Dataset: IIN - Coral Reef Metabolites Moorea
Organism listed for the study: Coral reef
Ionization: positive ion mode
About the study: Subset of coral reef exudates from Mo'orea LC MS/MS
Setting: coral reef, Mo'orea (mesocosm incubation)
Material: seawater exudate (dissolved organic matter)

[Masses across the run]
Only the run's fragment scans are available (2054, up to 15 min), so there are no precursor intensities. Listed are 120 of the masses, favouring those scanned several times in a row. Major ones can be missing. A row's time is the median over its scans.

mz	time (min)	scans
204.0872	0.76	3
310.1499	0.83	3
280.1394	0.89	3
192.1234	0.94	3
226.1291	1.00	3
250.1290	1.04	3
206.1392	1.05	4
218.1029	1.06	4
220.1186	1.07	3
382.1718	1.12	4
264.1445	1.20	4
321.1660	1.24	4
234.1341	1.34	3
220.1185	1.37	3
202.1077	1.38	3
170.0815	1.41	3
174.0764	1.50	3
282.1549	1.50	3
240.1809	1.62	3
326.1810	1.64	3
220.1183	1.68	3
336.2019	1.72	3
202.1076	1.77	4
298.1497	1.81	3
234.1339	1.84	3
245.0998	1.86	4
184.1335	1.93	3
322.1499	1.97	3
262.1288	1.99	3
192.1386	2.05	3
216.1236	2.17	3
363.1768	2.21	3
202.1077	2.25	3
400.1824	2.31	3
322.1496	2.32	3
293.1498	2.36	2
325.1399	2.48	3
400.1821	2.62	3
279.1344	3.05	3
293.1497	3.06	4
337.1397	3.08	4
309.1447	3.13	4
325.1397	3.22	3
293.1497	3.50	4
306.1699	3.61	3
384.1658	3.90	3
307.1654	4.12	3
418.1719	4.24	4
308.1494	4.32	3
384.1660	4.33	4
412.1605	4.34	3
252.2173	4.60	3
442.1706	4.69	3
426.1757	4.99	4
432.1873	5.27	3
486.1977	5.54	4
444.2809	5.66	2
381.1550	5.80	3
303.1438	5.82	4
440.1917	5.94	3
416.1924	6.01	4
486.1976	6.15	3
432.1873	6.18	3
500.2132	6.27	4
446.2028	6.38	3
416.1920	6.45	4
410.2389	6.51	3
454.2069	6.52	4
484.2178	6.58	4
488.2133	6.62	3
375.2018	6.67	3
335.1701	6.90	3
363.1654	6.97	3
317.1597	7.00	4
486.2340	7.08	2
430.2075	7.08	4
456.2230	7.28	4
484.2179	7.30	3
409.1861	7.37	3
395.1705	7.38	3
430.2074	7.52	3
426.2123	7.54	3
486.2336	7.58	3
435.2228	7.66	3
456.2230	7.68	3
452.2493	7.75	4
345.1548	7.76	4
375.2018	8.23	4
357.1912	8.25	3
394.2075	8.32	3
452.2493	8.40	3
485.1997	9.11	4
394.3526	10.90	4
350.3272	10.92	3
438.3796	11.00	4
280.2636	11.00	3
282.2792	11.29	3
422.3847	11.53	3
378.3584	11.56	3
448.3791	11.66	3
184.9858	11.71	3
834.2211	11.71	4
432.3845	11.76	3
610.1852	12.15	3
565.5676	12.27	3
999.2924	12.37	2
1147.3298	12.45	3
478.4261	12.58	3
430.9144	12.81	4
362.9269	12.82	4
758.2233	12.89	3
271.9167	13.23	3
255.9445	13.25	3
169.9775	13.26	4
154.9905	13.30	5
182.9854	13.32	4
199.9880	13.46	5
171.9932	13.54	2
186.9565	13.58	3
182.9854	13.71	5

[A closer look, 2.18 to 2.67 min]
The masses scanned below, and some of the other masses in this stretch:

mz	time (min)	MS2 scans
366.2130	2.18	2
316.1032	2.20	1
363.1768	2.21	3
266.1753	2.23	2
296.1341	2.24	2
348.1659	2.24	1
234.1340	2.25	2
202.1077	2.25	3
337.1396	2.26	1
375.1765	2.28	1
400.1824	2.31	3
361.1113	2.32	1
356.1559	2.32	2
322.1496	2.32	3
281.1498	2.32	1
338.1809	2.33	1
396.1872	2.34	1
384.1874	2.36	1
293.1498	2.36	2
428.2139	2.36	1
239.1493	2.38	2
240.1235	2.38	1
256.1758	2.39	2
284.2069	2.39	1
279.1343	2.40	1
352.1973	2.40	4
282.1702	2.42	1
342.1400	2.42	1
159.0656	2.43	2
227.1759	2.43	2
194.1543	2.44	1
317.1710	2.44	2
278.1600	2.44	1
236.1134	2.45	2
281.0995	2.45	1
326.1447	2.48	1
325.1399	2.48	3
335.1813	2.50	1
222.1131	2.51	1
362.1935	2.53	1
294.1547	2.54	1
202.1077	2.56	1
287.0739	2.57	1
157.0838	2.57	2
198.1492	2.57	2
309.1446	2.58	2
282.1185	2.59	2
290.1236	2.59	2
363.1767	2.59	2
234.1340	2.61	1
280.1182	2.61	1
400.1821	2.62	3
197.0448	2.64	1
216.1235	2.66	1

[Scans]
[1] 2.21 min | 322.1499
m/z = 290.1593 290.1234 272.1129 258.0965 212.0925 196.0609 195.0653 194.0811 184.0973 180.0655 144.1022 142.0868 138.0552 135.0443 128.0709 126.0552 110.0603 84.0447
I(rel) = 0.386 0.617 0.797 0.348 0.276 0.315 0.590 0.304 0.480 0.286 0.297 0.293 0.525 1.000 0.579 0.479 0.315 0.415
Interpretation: Likely formula C13H23NO8 ([M+H]+, ion C13H24NO8+).
Assigned peaks: 290.1234 = C12H20NO7+ loss of CH4O; 272.1129 = C12H18NO6+; 258.0965 = C11H16NO6+; 212.0925 = C10H14NO4+; 195.0653 = C10H11O4+; 194.0811 = C10H12NO3+; 184.0973 = C9H14NO3+; 144.1022 = C7H14NO2+; 142.0868 = C7H12NO2+; 138.0552 = C7H8NO2+; 135.0443 = C8H7O2+; 128.0709 = C6H10NO2+; 126.0552 = C6H8NO2+; 110.0603 = C6H8NO+; 84.0447 = C4H6NO+

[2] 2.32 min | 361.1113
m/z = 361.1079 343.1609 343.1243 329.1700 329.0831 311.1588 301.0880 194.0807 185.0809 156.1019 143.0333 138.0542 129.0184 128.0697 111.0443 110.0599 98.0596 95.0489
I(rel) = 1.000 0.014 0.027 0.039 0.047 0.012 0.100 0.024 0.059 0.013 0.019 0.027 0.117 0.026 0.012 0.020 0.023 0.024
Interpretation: Low-mass fragments fit 156.1019 C8H14NO2+, 129.0184 C5H5O4+, 111.0443 C6H7O2+, 110.0599 C6H8NO+, 95.0489 C6H7O+.

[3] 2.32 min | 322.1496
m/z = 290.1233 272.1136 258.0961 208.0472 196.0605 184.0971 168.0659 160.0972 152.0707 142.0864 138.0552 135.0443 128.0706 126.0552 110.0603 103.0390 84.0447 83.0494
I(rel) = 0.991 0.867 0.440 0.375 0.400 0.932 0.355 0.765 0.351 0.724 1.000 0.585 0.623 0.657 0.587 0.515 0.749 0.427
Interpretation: Likely formula C13H23NO8 ([M+H]+, ion C13H24NO8+).
Assigned peaks: 290.1233 = C12H20NO7+ loss of CH4O; 272.1136 = C12H18NO6+; 184.0971 = C9H14NO3+; 168.0659 = C8H10NO3+; 160.0972 = C7H14NO3+; 152.0707 = C8H10NO2+; 142.0864 = C7H12NO2+; 138.0552 = C7H8NO2+; 135.0443 = C8H7O2+; 128.0706 = C6H10NO2+; 126.0552 = C6H8NO2+; 110.0603 = C6H8NO+; 103.0390 = C4H7O3+; 84.0447 = C4H6NO+; 83.0494 = C5H7O+

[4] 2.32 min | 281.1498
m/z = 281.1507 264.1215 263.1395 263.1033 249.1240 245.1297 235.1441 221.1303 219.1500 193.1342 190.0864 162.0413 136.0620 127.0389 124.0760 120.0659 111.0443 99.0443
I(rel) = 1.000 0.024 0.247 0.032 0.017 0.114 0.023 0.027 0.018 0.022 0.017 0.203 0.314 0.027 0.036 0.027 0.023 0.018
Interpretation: Ion formula probably C14H21N2O4+.

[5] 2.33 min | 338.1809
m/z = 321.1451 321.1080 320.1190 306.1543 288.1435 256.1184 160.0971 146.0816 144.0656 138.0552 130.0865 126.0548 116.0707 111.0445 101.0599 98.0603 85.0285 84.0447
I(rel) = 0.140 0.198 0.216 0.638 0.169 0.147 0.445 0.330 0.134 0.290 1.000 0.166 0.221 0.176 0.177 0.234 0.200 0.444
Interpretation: Likely formula C14H27NO8 ([M+H]+, ion C14H28NO8+).
Assigned peaks: 306.1543 = C13H24NO7+ loss of CH4O; 288.1435 = C13H22NO6+; 256.1184 = C12H18NO5+; 160.0971 = C7H14NO3+; 146.0816 = C6H12NO3+; 144.0656 = C6H10NO3+; 138.0552 = C7H8NO2+; 130.0865 = C6H12NO2+; 126.0548 = C6H8NO2+; 116.0707 = C5H10NO2+; 111.0445 = C6H7O2+; 101.0599 = C5H9O2+; 98.0603 = C5H8NO+; 85.0285 = C4H5O2+; 84.0447 = C4H6NO+

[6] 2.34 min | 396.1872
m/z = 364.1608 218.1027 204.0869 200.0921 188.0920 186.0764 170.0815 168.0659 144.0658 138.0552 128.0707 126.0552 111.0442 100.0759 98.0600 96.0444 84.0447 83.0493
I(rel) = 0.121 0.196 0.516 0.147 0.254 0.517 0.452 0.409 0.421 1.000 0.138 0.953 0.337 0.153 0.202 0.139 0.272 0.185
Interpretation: Tentatively COC1OC(C)C(OC2OC(CO)C(O)C(OC)C2NC(C)=O)C(O)C1O or a related isomer (C16H29NO10, [M+H]+). Likely class: Organooxygen compounds.
Assigned peaks: 364.1608 = C15H26NO9+ loss of CH4O; 218.1027 = C9H16NO5+; 204.0869 = C8H14NO5+; 200.0921 = C9H14NO4+; 188.0920 = C8H14NO4+; 186.0764 = C8H12NO4+; 170.0815 = C8H12NO3+; 168.0659 = C8H10NO3+; 144.0658 = C6H10NO3+; 138.0552 = C7H8NO2+; 128.0707 = C6H10NO2+; 126.0552 = C6H8NO2+; 111.0442 = C6H7O2+; 100.0759 = C5H10NO+; 98.0600 = C5H8NO+; 96.0444 = C5H6NO+; 84.0447 = C4H6NO+; 83.0493 = C5H7O+

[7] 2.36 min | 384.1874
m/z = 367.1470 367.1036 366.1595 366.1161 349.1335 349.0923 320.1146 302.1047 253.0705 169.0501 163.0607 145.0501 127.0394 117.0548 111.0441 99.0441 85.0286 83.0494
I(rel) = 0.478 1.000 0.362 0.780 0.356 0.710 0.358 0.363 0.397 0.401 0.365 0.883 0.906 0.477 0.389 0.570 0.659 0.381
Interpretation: Ion formula probably C15H30NO10+. This spectrum alone may not be enough to confirm it.
Assigned peaks: 253.0705 = C12H13O6+; 169.0501 = C8H9O4+; 163.0607 = C6H11O5+; 145.0501 = C6H9O4+; 127.0394 = C6H7O3+; 117.0548 = C5H9O3+; 111.0441 = C6H7O2+; 99.0441 = C5H7O2+; 85.0286 = C4H5O2+; 83.0494 = C5H7O+

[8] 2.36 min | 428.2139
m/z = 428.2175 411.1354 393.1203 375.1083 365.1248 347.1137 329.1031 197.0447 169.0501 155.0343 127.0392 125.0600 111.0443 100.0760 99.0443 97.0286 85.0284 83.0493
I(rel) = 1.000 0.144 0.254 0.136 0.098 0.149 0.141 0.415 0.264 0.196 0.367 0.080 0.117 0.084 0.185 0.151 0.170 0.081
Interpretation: Low-mass fragments fit 155.0343 C7H7O4+, 127.0392 C6H7O3+, 125.0600 C7H9O2+, 111.0443 C6H7O2+, 100.0760 C5H10NO+, 99.0443 C5H7O2+, 97.0286 C5H5O2+, 85.0284 C4H5O2+, 83.0493 C5H7O+.

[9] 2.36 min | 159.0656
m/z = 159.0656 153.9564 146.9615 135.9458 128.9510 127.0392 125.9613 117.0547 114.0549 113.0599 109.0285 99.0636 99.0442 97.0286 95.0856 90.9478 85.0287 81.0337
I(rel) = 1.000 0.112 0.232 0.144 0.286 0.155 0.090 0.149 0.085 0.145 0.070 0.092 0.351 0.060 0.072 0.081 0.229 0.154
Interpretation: Likely formula C7H10O4 ([M+H]+, ion C7H11O4+).
Assigned peaks: 159.0656 = C7H11O4+ (precursor); 127.0392 = C6H7O3+ loss of CH4O; 117.0547 = C5H9O3+ loss of C2H2O; 113.0599 = C6H9O2+ loss of CH2O2; 109.0285 = C6H5O2+; 99.0442 = C5H7O2+ loss of C2H4O2; 97.0286 = C5H5O2+ loss of C2H6O2; 85.0287 = C4H5O2+ loss of C3H6O2; 81.0337 = C5H5O+ loss of C2H6O3

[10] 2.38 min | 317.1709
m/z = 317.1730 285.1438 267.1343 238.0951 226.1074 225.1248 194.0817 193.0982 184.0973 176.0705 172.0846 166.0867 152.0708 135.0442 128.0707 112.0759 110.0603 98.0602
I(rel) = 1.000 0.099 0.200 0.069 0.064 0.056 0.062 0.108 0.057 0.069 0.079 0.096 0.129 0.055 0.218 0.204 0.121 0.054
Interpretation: Candidate ion formulas, none certain: C14H25N2O6+, score 0.87. If right, neutral C14H24N2O6, [M+H]+. Under C14H25N2O6+: fragments: 285.1438 C13H21N2O5+, 267.1343 C13H19N2O4+, 226.1074 C11H16NO4+, 184.0973 C9H14NO3+, 166.0867 C9H12NO2+, 152.0708 C8H10NO2+, 135.0442 C8H7O2+, 128.0707 C6H10NO2+, 112.0759 C6H10NO+, 110.0603 C6H8NO+, 98.0602 C5H8NO+. Losses from the precursor: CH4O to 285.1438, C3H9NO2 to 226.1074.

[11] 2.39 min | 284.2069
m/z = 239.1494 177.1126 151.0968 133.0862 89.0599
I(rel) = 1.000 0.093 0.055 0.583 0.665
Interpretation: Tentatively 3,6,9,12,15-Pentaoxaheptadecan-1-ol, CCOCCOCCOCCOCCOCCO (C12H26O6, [M+NH4]+). Likely class: Organooxygen compounds.
Structure candidates for C12H26O6 [M+NH4]+, most likely first: 3,6,9,12,15-Pentaoxaheptadecan-1-ol, CCOCCOCCOCCOCCOCCO 0.54; something else 0.46
Assigned peaks: 239.1494 = C10H23O6+ loss of C2H7N; 151.0968 = C6H15O4+; 133.0862 = C6H13O3+; 89.0599 = C4H9O2+

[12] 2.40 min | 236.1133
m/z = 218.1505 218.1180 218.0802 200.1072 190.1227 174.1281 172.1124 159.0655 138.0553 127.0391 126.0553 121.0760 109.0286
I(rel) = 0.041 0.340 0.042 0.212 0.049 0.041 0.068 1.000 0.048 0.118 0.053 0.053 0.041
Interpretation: [M+NH4]+ of C9H14O6, probably triacetin, CC(=O)OCC(COC(C)=O)OC(C)=O.
Structure candidates for C9H14O6 [M+NH4]+, most likely first: triacetin, CC(=O)OCC(COC(C)=O)OC(C)=O 0.78; 1,1-diacetyloxypropan-2-yl acetate, CC(=O)OC(C)C(OC(C)=O)OC(C)=O 0.04; something else 0.18
Assigned peaks: 159.0655 = C7H11O4+ loss of C2H7NO2; 127.0391 = C6H7O3+; 109.0286 = C6H5O2+

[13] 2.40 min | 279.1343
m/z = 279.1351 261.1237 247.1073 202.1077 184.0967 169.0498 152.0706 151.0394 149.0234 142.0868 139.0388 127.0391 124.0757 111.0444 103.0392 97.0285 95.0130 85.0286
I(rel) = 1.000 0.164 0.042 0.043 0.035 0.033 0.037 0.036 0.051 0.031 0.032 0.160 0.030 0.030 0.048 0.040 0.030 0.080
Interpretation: Ion formula probably C14H19N2O4+. A better scan would help confirm this.
Assigned peaks: 279.1351 = C14H19N2O4+ (precursor); 261.1237 = C14H17N2O3+ loss of H2O; 247.1073 = C13H15N2O3+ loss of CH4O; 202.1077 = C9H16NO4+ loss of C5H3N; 184.0967 = C9H14NO3+ loss of C5H5NO; 169.0498 = C8H9O4+; 152.0706 = C8H10NO2+; 151.0394 = C8H7O3+; 149.0234 = C8H5O3+; 142.0868 = C7H12NO2+; 139.0388 = C7H7O3+; 127.0391 = C6H7O3+; 124.0757 = C7H10NO+; 111.0444 = C6H7O2+; 103.0392 = C4H7O3+; 97.0285 = C5H5O2+; 95.0130 = C5H3O2+; 85.0286 = C4H5O2+

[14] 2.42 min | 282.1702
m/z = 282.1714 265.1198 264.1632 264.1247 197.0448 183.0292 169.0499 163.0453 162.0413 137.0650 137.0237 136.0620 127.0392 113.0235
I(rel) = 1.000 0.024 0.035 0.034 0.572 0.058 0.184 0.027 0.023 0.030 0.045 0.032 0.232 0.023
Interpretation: The ion is C15H24NO4+.

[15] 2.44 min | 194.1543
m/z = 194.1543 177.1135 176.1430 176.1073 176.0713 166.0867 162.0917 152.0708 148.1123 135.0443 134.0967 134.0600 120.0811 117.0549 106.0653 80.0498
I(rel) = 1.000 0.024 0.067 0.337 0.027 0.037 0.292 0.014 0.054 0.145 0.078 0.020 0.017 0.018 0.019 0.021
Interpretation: Likely formula C12H19NO ([M+H]+, ion C12H20NO+).

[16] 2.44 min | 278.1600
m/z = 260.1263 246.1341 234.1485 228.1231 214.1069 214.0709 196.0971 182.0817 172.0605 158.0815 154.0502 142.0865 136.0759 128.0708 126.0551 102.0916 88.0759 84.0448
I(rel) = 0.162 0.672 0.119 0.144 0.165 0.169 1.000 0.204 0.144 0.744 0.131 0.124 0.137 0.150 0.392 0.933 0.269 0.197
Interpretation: Likely formula C12H23NO6 ([M+H]+, ion C12H24NO6+).
Assigned peaks: 246.1341 = C11H20NO5+ loss of CH4O; 228.1231 = C11H18NO4+; 214.1069 = C10H16NO4+; 196.0971 = C10H14NO3+; 182.0817 = C9H12NO3+; 158.0815 = C7H12NO3+; 142.0865 = C7H12NO2+; 136.0759 = C8H10NO+; 128.0708 = C6H10NO2+; 126.0551 = C6H8NO2+; 102.0916 = C5H12NO+; 88.0759 = C4H10NO+; 84.0448 = C4H6NO+

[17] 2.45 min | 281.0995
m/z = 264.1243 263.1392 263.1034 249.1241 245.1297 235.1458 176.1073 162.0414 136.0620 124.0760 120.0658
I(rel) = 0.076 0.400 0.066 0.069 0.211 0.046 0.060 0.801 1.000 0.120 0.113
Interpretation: Low-mass fragments fit 162.0414 C6H4N5O+, 136.0620 C5H6N5+, 124.0760 C7H10NO+, 120.0658 C4H10NO3+. Possible markers: 136.0620 (protonated adenine).

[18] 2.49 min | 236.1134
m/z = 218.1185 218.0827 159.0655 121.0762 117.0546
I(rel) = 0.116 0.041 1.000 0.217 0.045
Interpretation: [M+NH4]+ of C9H14O6, probably triacetin, CC(=O)OCC(COC(C)=O)OC(C)=O.
Structure candidates for C9H14O6 [M+NH4]+, most likely first: triacetin, CC(=O)OCC(COC(C)=O)OC(C)=O 0.79; 1,1-diacetyloxypropan-2-yl acetate, CC(=O)OC(C)C(OC(C)=O)OC(C)=O 0.04; something else 0.17
Assigned peaks: 159.0655 = C7H11O4+ loss of C2H7NO2; 117.0546 = C5H9O3+

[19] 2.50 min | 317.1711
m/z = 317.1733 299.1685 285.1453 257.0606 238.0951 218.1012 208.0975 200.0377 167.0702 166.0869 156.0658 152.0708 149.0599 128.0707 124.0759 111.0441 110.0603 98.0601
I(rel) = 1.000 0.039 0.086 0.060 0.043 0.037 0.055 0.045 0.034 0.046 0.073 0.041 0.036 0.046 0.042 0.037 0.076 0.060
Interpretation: Candidate ion formulas, none certain: C14H25N2O6+, score 0.30. Losses from the precursor: CH4O to 285.1453. Low-mass fragments fit 166.0869 C9H12NO2+, 156.0658 C7H10NO3+, 152.0708 C8H10NO2+, 128.0707 C6H10NO2+, 124.0759 C7H10NO+, 111.0441 C6H7O2+, 110.0603 C6H8NO+, 98.0601 C5H8NO+.

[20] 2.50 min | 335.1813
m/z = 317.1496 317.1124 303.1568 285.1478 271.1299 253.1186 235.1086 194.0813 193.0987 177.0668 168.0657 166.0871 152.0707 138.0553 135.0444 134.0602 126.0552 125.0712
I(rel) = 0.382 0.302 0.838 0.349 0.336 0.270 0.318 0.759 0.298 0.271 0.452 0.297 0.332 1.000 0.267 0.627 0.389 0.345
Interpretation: Low-mass fragments fit 126.0552 C6H8NO2+, 125.0712 C6H9N2O+.

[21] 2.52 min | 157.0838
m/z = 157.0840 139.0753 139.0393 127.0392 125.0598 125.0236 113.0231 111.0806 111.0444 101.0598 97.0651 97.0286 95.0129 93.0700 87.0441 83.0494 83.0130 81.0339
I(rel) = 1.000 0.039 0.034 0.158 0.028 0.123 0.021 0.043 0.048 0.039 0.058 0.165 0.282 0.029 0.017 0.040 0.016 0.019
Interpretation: Low-mass fragments fit 113.0231 C5H5O3+, 111.0444 C6H7O2+, 101.0598 C5H9O2+, 97.0286 C5H5O2+, 87.0441 C4H7O2+, 83.0494 C5H7O+, 83.0130 C4H3O2+, 81.0339 C5H5O+.

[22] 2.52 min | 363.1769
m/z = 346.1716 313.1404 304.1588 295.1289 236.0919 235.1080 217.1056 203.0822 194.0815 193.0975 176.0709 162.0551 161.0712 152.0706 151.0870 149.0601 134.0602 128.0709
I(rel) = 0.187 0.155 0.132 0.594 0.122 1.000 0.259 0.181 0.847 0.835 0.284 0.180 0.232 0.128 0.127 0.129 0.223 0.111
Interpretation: Likely formula C15H26N2O8 ([M+H]+, ion C15H27N2O8+).
Structure candidates for C15H26N2O8 [M+H]+, most likely first: COC(=O)C1(OC)CC(O)C(NC(C)=O)C(C(NC(C)=O)C(C)O)O1 (in silico) 0.13; something else 0.87
Assigned peaks: 313.1404 = C14H21N2O6+; 295.1289 = C14H19N2O5+; 236.0919 = C12H14NO4+; 235.1080 = C12H15N2O3+; 194.0815 = C10H12NO3+; 193.0975 = C10H13N2O2+; 176.0709 = C10H10NO2+; 162.0551 = C9H8NO2+; 161.0712 = C9H9N2O+; 152.0706 = C8H10NO2+; 151.0870 = C8H11N2O+; 149.0601 = C9H9O2+; 134.0602 = C8H8NO+; 128.0709 = C6H10NO2+

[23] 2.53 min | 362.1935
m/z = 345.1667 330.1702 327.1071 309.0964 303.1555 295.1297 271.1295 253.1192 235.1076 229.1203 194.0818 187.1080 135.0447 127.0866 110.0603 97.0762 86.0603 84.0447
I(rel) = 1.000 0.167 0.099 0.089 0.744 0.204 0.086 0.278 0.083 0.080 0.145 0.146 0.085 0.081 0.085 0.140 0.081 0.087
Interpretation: Candidate ion formulas, none certain: C15H28N3O7+, score 0.66. Under C15H28N3O7+: assigned ions: 345.1667 C15H25N2O7+, 303.1555 C13H23N2O6+, 295.1297 C14H19N2O5+, 271.1295 C12H19N2O5+, 253.1192 C12H17N2O4+, 235.1076 C12H15N2O3+, 194.0818 C10H12NO3+, 187.1080 C8H15N2O3+, 135.0447 C8H7O2+, 127.0866 C6H11N2O+, 110.0603 C6H8NO+, 97.0762 C5H9N2+, 86.0603 C4H8NO+, 84.0447 C4H6NO+. Losses from the precursor: NH3 to 345.1667.

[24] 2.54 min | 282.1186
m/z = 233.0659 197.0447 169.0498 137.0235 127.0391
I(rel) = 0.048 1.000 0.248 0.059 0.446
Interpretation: Likely formula C10H16O8 ([M+NH4]+, ion C10H20NO8+).
Assigned peaks: 233.0659 = C9H13O7+; 197.0447 = C9H9O5+; 169.0498 = C8H9O4+; 137.0235 = C7H5O3+; 127.0391 = C6H7O3+

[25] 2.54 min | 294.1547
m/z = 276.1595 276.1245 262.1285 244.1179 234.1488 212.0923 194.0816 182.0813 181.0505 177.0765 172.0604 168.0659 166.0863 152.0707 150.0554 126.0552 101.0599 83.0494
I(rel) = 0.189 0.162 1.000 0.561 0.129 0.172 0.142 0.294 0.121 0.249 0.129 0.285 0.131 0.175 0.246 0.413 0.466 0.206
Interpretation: Likely formula C12H23NO7 ([M+H]+, ion C12H24NO7+). A better scan would help confirm this.
Assigned peaks: 262.1285 = C11H20NO6+ loss of CH4O; 244.1179 = C11H18NO5+; 212.0923 = C10H14NO4+; 194.0816 = C10H12NO3+; 182.0813 = C9H12NO3+; 181.0505 = C9H9O4+; 177.0765 = C7H13O5+; 166.0863 = C9H12NO2+; 152.0707 = C8H10NO2+; 150.0554 = C8H8NO2+; 126.0552 = C6H8NO2+; 101.0599 = C5H9O2+; 83.0494 = C5H7O+

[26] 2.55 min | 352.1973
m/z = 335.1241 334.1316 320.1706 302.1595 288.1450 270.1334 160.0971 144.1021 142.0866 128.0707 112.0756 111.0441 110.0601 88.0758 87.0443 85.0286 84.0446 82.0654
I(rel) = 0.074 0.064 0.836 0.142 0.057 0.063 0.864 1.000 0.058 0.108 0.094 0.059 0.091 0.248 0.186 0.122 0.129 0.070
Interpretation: Candidate ion formulas, none certain: C15H30NO8+, score 0.82. Under C15H30NO8+: assigned product ions: 320.1706 C14H26NO7+, 302.1595 C14H24NO6+, 288.1450 C13H22NO6+, 270.1334 C13H20NO5+, 160.0971 C7H14NO3+, 111.0441 C6H7O2+, 87.0443 C4H7O2+, 85.0286 C4H5O2+. Losses from the precursor: CH4O to 320.1706.

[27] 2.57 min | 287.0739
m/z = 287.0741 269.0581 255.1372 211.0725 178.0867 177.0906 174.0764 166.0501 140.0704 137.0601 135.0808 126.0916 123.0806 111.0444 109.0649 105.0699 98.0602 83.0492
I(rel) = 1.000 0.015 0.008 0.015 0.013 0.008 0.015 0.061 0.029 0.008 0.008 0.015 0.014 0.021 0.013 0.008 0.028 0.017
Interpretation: Comes out with scan 24, and together they fit one molecule, C10H16O8, as [M+NH4]+ there and [M+Na]+ here. From this scan alone: Low-mass fragments fit 140.0704 C7H10NO2+, 137.0601 C8H9O2+, 135.0808 C9H11O+, 123.0806 C8H11O+, 111.0444 C6H7O2+, 109.0649 C7H9O+, 105.0699 C8H9+, 98.0602 C5H8NO+, 83.0492 C5H7O+.

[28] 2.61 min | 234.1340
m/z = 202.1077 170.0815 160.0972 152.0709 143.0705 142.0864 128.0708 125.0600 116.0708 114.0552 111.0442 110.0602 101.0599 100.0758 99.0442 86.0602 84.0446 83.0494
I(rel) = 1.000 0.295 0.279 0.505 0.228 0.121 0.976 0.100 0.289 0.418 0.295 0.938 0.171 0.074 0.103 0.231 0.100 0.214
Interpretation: Tentatively N-(4-hydroxy-5,6-dimethoxy-2-methyloxan-3-yl)acetamide, COC1OC(C)C(NC(C)=O)C(O)C1OC or a related isomer (C10H19NO5, [M+H]+). Likely class: Organooxygen compounds.
Assigned peaks: 202.1077 = C9H16NO4+ loss of CH4O; 170.0815 = C8H12NO3+; 160.0972 = C7H14NO3+ loss of C3H6O2; 152.0709 = C8H10NO2+; 143.0705 = C7H11O3+ loss of C3H9NO2; 142.0864 = C7H12NO2+ loss of C3H8O3; 128.0708 = C6H10NO2+; 125.0600 = C7H9O2+; 116.0708 = C5H10NO2+; 114.0552 = C5H8NO2+; 111.0442 = C6H7O2+; 110.0602 = C6H8NO+; 101.0599 = C5H9O2+; 100.0758 = C5H10NO+; 99.0442 = C5H7O2+; 86.0602 = C4H8NO+; 84.0446 = C4H6NO+; 83.0494 = C5H7O+

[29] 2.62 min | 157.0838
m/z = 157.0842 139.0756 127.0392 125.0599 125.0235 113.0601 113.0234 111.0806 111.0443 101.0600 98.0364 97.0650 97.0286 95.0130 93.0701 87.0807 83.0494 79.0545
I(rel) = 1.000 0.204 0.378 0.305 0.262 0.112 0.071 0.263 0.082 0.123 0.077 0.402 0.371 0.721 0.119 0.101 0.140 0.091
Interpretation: Low-mass fragments fit 113.0601 C6H9O2+, 111.0443 C6H7O2+, 101.0600 C5H9O2+, 97.0286 C5H5O2+, 87.0807 C5H11O+, 83.0494 C5H7O+.

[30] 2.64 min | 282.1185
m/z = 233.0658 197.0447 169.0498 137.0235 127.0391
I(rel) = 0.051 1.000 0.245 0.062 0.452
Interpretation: Likely formula C10H16O8 ([M+NH4]+, ion C10H20NO8+).
Assigned peaks: 233.0658 = C9H13O7+; 197.0447 = C9H9O5+; 169.0498 = C8H9O4+; 137.0235 = C7H5O3+; 127.0391 = C6H7O3+

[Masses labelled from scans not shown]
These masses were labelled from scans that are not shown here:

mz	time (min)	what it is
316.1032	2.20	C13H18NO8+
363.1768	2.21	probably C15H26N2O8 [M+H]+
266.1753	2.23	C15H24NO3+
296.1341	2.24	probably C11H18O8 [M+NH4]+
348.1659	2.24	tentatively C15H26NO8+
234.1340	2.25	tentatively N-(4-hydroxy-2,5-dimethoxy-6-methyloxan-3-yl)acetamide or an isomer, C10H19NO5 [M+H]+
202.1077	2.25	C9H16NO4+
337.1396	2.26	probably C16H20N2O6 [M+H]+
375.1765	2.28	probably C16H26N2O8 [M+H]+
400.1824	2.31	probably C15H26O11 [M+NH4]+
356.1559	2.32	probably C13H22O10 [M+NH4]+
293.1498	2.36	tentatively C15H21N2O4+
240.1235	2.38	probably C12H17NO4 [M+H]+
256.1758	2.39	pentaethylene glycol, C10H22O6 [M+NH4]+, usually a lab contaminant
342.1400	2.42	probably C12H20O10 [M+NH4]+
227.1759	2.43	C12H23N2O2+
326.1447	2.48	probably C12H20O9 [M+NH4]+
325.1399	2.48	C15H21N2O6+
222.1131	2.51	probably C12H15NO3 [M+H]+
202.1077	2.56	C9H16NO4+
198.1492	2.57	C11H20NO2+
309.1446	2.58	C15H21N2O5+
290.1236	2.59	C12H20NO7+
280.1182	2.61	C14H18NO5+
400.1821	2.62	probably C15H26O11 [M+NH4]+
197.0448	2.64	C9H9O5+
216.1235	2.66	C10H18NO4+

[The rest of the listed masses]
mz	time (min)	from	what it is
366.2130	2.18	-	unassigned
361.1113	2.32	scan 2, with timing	probably [M+Na]+ of the molecule that gives 356.1559 (C13H22O10)
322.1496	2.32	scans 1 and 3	probably C13H23NO8 [M+H]+
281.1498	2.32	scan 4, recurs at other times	tentatively C14H21N2O4+ (perhaps background, or a peak's tail)
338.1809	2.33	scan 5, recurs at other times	probably C14H27NO8 [M+H]+ (perhaps background, or a peak's tail)
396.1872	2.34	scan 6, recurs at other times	tentatively COC1OC(C)C(OC2OC(CO)C(O)C(OC)C2NC(C)=O)C(O)C1O or an isomer, C16H29NO10 [M+H]+ (perhaps background, or a peak's tail)
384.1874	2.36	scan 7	tentatively C15H30NO10+
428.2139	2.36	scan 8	unassigned
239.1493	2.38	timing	probably [M+H]+ of the molecule that gives 256.1758 (pentaethylene glycol), usually a lab contaminant
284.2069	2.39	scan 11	tentatively 3,6,9,12,15-Pentaoxaheptadecan-1-ol, C12H26O6 [M+NH4]+, usually a lab contaminant
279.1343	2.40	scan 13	tentatively C14H19N2O4+
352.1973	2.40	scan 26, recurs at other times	unassigned (perhaps background, or a peak's tail)
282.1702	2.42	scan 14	probably C15H24NO4+
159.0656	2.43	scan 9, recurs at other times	probably C7H10O4 [M+H]+ (perhaps background, or a peak's tail)
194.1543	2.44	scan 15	probably C12H19NO [M+H]+
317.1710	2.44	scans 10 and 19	unassigned
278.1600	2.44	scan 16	probably C12H23NO6 [M+H]+
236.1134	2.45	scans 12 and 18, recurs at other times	likely triacetin, C9H14O6 [M+NH4]+ (perhaps background, or a peak's tail)
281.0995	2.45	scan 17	unassigned
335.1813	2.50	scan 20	unassigned
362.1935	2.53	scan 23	unassigned
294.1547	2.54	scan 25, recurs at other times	probably C12H23NO7 [M+H]+ (perhaps background, or a peak's tail)
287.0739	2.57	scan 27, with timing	probably [M+Na]+ of the molecule that gives 282.1185 (C10H16O8)
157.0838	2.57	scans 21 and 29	unassigned
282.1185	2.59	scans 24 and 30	probably C10H16O8 [M+NH4]+
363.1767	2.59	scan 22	probably C15H26N2O8 [M+H]+
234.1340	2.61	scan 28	tentatively N-(4-hydroxy-5,6-dimethoxy-2-methyloxan-3-yl)acetamide or an isomer, C10H19NO5 [M+H]+

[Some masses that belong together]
- At 2.32 min, 2 masses probably come from one molecule, C13H22O10: 356.1559 [M+NH4]+ and 361.1113 [M+Na]+.
- At 2.39 min, 2 masses probably come from one molecule, pentaethylene glycol (C10H22O6), usually a lab contaminant: 256.1758 [M+NH4]+ and 239.1493 [M+H]+.
- At 2.59 min, 2 masses probably come from one molecule, C10H16O8: 282.1185 [M+NH4]+ and 287.0739 [M+Na]+.